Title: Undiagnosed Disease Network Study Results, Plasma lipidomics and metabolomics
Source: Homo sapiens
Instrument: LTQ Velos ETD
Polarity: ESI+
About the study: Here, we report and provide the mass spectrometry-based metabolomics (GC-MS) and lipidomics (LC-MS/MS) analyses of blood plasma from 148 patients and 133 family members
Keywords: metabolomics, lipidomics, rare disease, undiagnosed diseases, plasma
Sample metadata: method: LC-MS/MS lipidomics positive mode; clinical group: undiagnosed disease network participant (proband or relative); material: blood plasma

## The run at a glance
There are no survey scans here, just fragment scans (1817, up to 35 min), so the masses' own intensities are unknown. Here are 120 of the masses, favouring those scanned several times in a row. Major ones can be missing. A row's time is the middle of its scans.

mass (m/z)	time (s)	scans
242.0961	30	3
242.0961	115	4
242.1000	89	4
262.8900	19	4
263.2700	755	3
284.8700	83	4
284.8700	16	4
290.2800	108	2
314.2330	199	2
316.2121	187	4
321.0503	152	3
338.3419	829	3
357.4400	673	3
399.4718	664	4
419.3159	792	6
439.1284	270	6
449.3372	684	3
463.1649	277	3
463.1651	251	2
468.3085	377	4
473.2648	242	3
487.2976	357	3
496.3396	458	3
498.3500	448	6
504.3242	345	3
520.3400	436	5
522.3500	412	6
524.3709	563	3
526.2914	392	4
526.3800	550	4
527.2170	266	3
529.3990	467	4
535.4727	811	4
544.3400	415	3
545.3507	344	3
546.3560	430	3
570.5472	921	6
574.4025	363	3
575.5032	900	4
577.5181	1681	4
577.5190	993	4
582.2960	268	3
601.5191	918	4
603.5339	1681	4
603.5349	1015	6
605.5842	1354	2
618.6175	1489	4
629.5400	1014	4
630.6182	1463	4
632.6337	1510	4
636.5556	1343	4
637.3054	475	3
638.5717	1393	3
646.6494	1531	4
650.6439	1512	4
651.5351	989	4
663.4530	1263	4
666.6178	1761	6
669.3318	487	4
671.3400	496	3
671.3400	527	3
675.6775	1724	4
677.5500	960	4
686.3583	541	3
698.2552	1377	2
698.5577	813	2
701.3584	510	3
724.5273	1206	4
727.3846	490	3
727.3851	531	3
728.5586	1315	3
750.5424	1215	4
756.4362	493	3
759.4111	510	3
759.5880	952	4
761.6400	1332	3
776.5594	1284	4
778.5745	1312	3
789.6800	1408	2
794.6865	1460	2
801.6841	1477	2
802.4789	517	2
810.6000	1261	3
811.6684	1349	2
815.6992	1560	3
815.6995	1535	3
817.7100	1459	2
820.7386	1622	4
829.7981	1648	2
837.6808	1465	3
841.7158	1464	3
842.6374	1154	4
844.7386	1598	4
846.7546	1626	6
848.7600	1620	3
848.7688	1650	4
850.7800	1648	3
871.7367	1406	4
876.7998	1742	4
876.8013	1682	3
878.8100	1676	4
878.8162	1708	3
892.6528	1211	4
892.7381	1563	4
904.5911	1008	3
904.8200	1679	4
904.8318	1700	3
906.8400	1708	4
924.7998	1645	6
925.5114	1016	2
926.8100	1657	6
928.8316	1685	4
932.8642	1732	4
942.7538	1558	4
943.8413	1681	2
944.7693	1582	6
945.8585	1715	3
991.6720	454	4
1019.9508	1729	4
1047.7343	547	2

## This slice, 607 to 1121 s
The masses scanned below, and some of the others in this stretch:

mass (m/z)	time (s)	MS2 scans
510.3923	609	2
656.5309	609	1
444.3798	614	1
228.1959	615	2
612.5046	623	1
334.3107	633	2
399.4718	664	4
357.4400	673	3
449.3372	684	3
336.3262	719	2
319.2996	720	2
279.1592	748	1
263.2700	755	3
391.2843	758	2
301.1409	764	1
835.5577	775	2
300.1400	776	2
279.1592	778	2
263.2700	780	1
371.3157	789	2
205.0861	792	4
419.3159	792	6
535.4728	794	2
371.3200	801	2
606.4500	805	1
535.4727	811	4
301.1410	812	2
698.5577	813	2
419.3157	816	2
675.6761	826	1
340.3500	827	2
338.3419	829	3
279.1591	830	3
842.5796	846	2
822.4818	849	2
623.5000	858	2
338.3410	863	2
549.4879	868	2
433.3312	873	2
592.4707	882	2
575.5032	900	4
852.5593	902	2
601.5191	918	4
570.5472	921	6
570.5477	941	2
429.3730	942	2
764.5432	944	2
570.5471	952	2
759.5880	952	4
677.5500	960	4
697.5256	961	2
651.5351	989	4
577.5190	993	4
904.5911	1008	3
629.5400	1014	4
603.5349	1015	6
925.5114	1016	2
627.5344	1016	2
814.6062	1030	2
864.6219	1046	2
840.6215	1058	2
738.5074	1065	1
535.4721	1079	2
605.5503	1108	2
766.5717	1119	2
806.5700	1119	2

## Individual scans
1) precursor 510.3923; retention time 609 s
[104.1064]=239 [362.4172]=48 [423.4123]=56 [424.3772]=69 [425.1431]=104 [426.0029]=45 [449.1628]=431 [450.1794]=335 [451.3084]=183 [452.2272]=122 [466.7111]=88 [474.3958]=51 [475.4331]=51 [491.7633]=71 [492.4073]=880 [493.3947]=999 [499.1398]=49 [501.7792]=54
Ion formula probably C26H57NO6P+. Much of the strong signal is not assigned to this ion.

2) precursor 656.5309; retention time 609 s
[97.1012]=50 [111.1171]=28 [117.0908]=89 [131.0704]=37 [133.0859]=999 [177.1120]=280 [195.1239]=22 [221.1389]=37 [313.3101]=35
Tentatively CCCCCCCCCCCCCCCCOCCOCCOCCOCCOCCOCCOCCOCCOCCO or a related isomer (C34H70O10, [M+NH4]+). Likely class: Organooxygen compounds.
Peaks:
117.0908: C6H13O2+
97.1012: C7H13+

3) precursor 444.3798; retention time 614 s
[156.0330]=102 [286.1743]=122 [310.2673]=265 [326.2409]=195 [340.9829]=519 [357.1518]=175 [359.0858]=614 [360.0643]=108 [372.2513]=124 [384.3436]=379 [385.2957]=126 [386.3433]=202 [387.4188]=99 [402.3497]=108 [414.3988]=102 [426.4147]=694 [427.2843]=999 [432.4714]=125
Reads as siloxane background ion. A better scan would help confirm this.

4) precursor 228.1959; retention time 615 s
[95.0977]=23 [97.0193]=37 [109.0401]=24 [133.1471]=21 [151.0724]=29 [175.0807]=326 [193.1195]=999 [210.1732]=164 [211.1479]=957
Ion formula probably C13H26NO2+. A better scan would help confirm this. Much of the strong signal is not assigned to this ion.

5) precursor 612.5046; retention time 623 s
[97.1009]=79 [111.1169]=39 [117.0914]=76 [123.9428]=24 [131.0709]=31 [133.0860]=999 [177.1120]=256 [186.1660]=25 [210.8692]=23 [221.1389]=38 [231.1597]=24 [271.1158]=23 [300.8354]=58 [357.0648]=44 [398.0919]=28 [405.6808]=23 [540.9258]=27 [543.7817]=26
C32H70NO9+; most likely C32H66O9 as [M+NH4]+. No structure assigned. Likely class: Organooxygen compounds.
Ranked candidates for C32H66O9 [M+NH4]+:
CCCCCCCCCCCCCCCCOCCOCCOCCOCCOCCOCCOCCOCCO: 0.50
other: 0.50
Peaks:
117.0914: C6H13O2+
97.1009: C7H13+

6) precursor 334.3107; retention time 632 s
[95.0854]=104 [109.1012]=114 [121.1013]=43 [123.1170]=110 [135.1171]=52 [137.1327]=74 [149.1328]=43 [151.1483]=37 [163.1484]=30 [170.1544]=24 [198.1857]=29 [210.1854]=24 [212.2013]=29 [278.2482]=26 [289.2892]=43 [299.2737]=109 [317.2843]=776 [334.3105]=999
Ion formula C22H40NO+; adduct and structure open.
Peaks:
334.3105: C22H40NO+ (precursor)
317.2843: C22H37O+
299.2737: C22H35+
289.2892: C21H37+
151.1483: C11H19+
149.1328: C11H17+
137.1327: C10H17+
135.1171: C10H15+
123.1170: C9H15+
121.1013: C9H13+
109.1012: C8H13+
95.0854: C7H11+

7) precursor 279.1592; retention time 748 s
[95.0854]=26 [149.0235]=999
Tentatively Dibutyl phthalate, CCCCOC(=O)c1ccccc1C(=O)OCCCC or a related isomer (C16H22O4, [M+H]+). Likely class: Benzene and substituted derivatives.
Peaks:
149.0235: C8H5O3+

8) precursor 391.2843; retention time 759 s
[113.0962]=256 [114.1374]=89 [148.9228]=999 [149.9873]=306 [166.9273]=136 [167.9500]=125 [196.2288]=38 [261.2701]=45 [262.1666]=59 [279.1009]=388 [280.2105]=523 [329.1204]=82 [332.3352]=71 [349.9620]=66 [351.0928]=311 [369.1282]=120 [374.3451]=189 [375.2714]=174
Ion formula probably C24H39O4+. Much of the strong signal is not assigned to this ion.

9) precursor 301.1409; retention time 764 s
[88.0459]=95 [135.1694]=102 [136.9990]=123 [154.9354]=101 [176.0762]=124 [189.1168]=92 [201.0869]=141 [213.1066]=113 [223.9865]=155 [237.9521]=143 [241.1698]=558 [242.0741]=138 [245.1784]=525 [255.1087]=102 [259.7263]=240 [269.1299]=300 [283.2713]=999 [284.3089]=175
Ion formula probably C16H22NaO4+. Much of the strong signal is not assigned to this ion.

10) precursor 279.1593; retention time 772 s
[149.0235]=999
Tentatively Dibutyl phthalate, CCCCOC(=O)c1ccccc1C(=O)OCCCC or a related isomer (C16H22O4, [M+H]+). Likely class: Benzene and substituted derivatives.
Peaks:
149.0235: C8H5O3+

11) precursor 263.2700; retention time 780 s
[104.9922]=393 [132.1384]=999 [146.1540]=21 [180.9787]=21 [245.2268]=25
Ion formula probably C14H35N2O2+. A better scan would help confirm this.
Peaks:
132.1384: C7H18NO+

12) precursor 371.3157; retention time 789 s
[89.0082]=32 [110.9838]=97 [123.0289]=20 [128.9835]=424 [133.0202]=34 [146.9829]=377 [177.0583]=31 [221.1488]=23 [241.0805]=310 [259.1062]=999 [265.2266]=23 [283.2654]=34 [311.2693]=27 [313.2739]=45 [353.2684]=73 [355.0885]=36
Ion formula C22H43O4+; adduct and structure open. A better scan would help confirm this. Much of the strong signal is not assigned to this ion.

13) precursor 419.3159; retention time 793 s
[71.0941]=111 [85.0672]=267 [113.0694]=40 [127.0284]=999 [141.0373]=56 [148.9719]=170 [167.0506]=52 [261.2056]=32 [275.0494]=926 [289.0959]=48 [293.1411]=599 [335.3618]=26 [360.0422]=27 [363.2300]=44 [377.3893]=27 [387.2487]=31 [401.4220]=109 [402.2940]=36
Ion formula C26H43O4+; adduct and structure open. A better scan would help confirm this. Much of the strong signal is not assigned to this ion.

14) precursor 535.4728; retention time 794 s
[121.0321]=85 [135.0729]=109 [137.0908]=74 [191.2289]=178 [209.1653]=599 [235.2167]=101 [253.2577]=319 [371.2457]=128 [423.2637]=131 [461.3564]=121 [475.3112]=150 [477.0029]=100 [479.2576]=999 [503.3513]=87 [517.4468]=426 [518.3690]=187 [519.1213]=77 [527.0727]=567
Ion formula C34H63O4+; adduct and structure open. A better scan would help confirm this. Much of the strong signal is not assigned to this ion.

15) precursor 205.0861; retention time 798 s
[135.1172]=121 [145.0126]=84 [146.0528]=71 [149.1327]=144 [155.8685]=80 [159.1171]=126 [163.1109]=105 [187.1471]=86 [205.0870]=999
Ion formula C12H13O3+; adduct and structure open. A better scan would help confirm this.

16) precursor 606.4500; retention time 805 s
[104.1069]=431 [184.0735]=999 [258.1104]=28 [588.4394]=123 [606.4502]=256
[M+H]+ of LPC 24:1, C32H64NO7P (rule-based lipid annotation).
Peaks:
606.4502: C32H65NO7P+ (precursor)
588.4394: C32H63NO6P+
184.0735: C5H15NO4P+
104.1069: C5H14NO+

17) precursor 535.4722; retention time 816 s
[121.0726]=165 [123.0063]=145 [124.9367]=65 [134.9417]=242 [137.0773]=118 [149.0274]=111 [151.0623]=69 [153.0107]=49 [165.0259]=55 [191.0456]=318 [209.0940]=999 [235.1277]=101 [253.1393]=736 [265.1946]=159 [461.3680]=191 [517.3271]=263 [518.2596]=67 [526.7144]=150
Ion formula C34H63O4+; adduct and structure open. A better scan would help confirm this. Much of the strong signal is not assigned to this ion.

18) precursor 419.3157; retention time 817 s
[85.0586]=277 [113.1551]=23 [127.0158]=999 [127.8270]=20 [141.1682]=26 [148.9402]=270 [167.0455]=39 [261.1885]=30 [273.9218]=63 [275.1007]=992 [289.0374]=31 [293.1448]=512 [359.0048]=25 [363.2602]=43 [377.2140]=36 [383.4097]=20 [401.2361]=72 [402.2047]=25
Ion formula C26H43O4+; adduct and structure open. A better scan would help confirm this. Much of the strong signal is not assigned to this ion.

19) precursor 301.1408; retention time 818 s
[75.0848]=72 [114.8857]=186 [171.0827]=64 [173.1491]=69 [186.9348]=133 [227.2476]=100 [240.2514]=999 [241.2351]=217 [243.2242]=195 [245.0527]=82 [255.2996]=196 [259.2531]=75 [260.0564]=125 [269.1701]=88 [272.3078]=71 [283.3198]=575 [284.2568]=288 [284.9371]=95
Ion formula probably C16H22NaO4+. A better scan would help confirm this. Much of the strong signal is not assigned to this ion.

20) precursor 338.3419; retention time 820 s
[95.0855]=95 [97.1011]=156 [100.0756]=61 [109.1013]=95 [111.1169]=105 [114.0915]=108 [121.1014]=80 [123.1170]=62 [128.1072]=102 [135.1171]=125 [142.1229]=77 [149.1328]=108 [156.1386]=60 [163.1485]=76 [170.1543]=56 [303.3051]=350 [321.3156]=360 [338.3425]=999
FA 22:1 amide, C22H43NO, [M+H]+ (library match). (fatty acid amide).
Peaks:
338.3425: C22H44NO+ (precursor)
321.3156: C22H41O+
303.3051: C22H39+
170.1543: C10H20NO+
163.1485: C12H19+
156.1386: C9H18NO+
149.1328: C11H17+
142.1229: C8H16NO+
135.1171: C10H15+
128.1072: C7H14NO+
123.1170: C9H15+
121.1014: C9H13+
114.0915: C6H12NO+
111.1169: C8H15+
109.1013: C8H13+
97.1011: C7H13+

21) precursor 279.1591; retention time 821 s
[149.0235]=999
Tentatively Dibutyl phthalate, CCCCOC(=O)c1ccccc1C(=O)OCCCC or a related isomer (C16H22O4, [M+H]+). Likely class: Benzene and substituted derivatives.
Peaks:
149.0235: C8H5O3+

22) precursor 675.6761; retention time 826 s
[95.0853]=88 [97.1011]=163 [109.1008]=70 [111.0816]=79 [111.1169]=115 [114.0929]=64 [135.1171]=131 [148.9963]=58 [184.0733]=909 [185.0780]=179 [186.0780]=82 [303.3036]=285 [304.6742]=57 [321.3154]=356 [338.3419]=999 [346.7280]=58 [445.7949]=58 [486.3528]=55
Comes out with scan 20, and the two masses fit one molecule, C22H43NO, as [M+H]+ there and [2M+H]+ here. From this scan alone: Possibly a dimer of the ion at 338.3419. Fragments with one fitting formula: 135.1171 C10H15+, 111.1169 C8H15+, 109.1008 C8H13+, 97.1011 C7H13+, 95.0853 C7H11+.

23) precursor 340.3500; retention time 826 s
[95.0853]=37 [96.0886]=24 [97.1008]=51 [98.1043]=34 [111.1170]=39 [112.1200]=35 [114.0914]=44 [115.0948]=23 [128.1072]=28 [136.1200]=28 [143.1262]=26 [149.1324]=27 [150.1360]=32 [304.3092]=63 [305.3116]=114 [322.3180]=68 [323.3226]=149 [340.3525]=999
Neutral losses: NH3 to 323.3226. Fragments with one fitting formula: 128.1072 C7H14NO+, 114.0914 C6H12NO+, 111.1170 C8H15+, 97.1008 C7H13+, 95.0853 C7H11+.

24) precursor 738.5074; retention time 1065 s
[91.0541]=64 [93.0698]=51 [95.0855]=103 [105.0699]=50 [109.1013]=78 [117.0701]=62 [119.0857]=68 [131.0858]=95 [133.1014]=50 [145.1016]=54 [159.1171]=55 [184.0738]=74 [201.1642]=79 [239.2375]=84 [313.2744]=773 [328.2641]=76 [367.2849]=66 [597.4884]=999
Ion formula C41H73NO8P+; adduct and structure open. Likely class: Glycerophospholipids.
Peaks:
597.4884: C39H65O4+
367.2849: C22H39O4+
328.2641: C22H34NO+
313.2744: C19H37O3+
239.2375: C16H31O+
201.1642: C15H21+
184.0738: C5H15NO4P+
159.1171: C12H15+
145.1016: C11H13+
133.1014: C10H13+
131.0858: C10H11+
119.0857: C9H11+
117.0701: C9H9+
109.1013: C8H13+
105.0699: C8H9+
95.0855: C7H11+
93.0698: C7H9+
91.0541: C7H7+

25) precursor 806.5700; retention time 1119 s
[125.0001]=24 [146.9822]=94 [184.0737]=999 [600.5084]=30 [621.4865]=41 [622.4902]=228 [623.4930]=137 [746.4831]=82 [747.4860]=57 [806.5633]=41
C46H81NO8P+; most likely C46H80NO8P as [M+H]+. No structure assigned. Likely class: Glycerophospholipids.
Peaks:
806.5633: C46H81NO8P+ (precursor)
184.0737: C5H15NO4P+

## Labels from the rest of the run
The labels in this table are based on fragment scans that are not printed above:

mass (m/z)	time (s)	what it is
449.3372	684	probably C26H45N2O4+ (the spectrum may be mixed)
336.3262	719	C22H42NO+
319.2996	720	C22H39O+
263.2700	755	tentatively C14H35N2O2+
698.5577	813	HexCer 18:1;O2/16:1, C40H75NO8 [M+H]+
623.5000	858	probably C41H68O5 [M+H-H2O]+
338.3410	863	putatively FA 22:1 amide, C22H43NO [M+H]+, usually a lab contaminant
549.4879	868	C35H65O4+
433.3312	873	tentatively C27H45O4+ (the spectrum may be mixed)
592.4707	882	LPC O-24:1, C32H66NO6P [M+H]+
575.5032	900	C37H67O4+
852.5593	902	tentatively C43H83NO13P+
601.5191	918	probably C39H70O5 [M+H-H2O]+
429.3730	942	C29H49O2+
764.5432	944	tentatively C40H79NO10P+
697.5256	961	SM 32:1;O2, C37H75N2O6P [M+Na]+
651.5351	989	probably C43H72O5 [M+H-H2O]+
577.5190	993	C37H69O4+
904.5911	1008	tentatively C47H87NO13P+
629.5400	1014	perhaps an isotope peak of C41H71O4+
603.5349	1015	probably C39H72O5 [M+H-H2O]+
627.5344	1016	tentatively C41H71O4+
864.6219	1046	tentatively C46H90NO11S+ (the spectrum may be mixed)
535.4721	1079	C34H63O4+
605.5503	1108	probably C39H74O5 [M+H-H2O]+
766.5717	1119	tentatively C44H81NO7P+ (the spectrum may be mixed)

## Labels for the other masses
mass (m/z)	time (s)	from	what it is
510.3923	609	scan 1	tentatively C26H57NO6P+ (the spectrum may be mixed)
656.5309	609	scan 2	tentatively CCCCCCCCCCCCCCCCOCCOCCOCCOCCOCCOCCOCCOCCOCCO or an isomer, C34H70O10 [M+NH4]+, usually a lab contaminant
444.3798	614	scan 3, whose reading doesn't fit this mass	unassigned
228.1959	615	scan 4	tentatively C13H26NO2+ (the spectrum may be mixed)
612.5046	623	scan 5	probably C32H66O9 [M+NH4]+
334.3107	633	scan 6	C22H40NO+
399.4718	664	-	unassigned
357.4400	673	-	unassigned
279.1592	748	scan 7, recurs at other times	tentatively Dibutyl phthalate or an isomer, C16H22O4 [M+H]+, usually a lab contaminant (perhaps background, or a peak's tail)
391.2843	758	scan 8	tentatively C24H39O4+ (the spectrum may be mixed)
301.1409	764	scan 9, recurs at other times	tentatively C16H22NaO4+ (the spectrum may be mixed) (perhaps background, or a peak's tail)
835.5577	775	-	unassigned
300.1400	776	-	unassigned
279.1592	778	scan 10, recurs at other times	tentatively Dibutyl phthalate or an isomer, C16H22O4 [M+H]+, usually a lab contaminant (perhaps background, or a peak's tail)
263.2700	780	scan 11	tentatively C14H35N2O2+
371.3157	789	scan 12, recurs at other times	probably C22H43O4+ (the spectrum may be mixed) (perhaps background, or a peak's tail)
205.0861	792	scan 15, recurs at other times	probably C12H13O3+ (perhaps background, or a peak's tail)
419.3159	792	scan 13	probably C26H43O4+ (the spectrum may be mixed)
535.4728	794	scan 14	probably C34H63O4+ (the spectrum may be mixed)
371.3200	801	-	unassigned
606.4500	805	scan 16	LPC 24:1, C32H64NO7P [M+H]+
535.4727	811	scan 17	probably C34H63O4+ (the spectrum may be mixed)
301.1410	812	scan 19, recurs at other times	tentatively C16H22NaO4+ (the spectrum may be mixed) (perhaps background, or a peak's tail)
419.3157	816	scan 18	probably C26H43O4+ (the spectrum may be mixed)
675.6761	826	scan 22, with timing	probably [2M+H]+ of the molecule that gives 338.3419 (putatively FA 22:1 amide), usually a lab contaminant
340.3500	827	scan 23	unassigned
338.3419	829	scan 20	putatively FA 22:1 amide, C22H43NO [M+H]+, usually a lab contaminant
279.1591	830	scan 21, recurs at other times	tentatively Dibutyl phthalate or an isomer, C16H22O4 [M+H]+, usually a lab contaminant (perhaps background, or a peak's tail)
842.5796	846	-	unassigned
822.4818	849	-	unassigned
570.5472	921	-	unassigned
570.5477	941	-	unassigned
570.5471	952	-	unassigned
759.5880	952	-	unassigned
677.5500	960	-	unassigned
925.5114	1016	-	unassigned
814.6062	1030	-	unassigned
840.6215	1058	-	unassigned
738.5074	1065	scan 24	C41H73NO8P+
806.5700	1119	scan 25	probably C46H80NO8P [M+H]+

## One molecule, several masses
- At 829 s, 2 masses probably come from one molecule, putatively FA 22:1 amide (C22H43NO), usually a lab contaminant: 338.3419 [M+H]+ and 675.6761 [2M+H]+.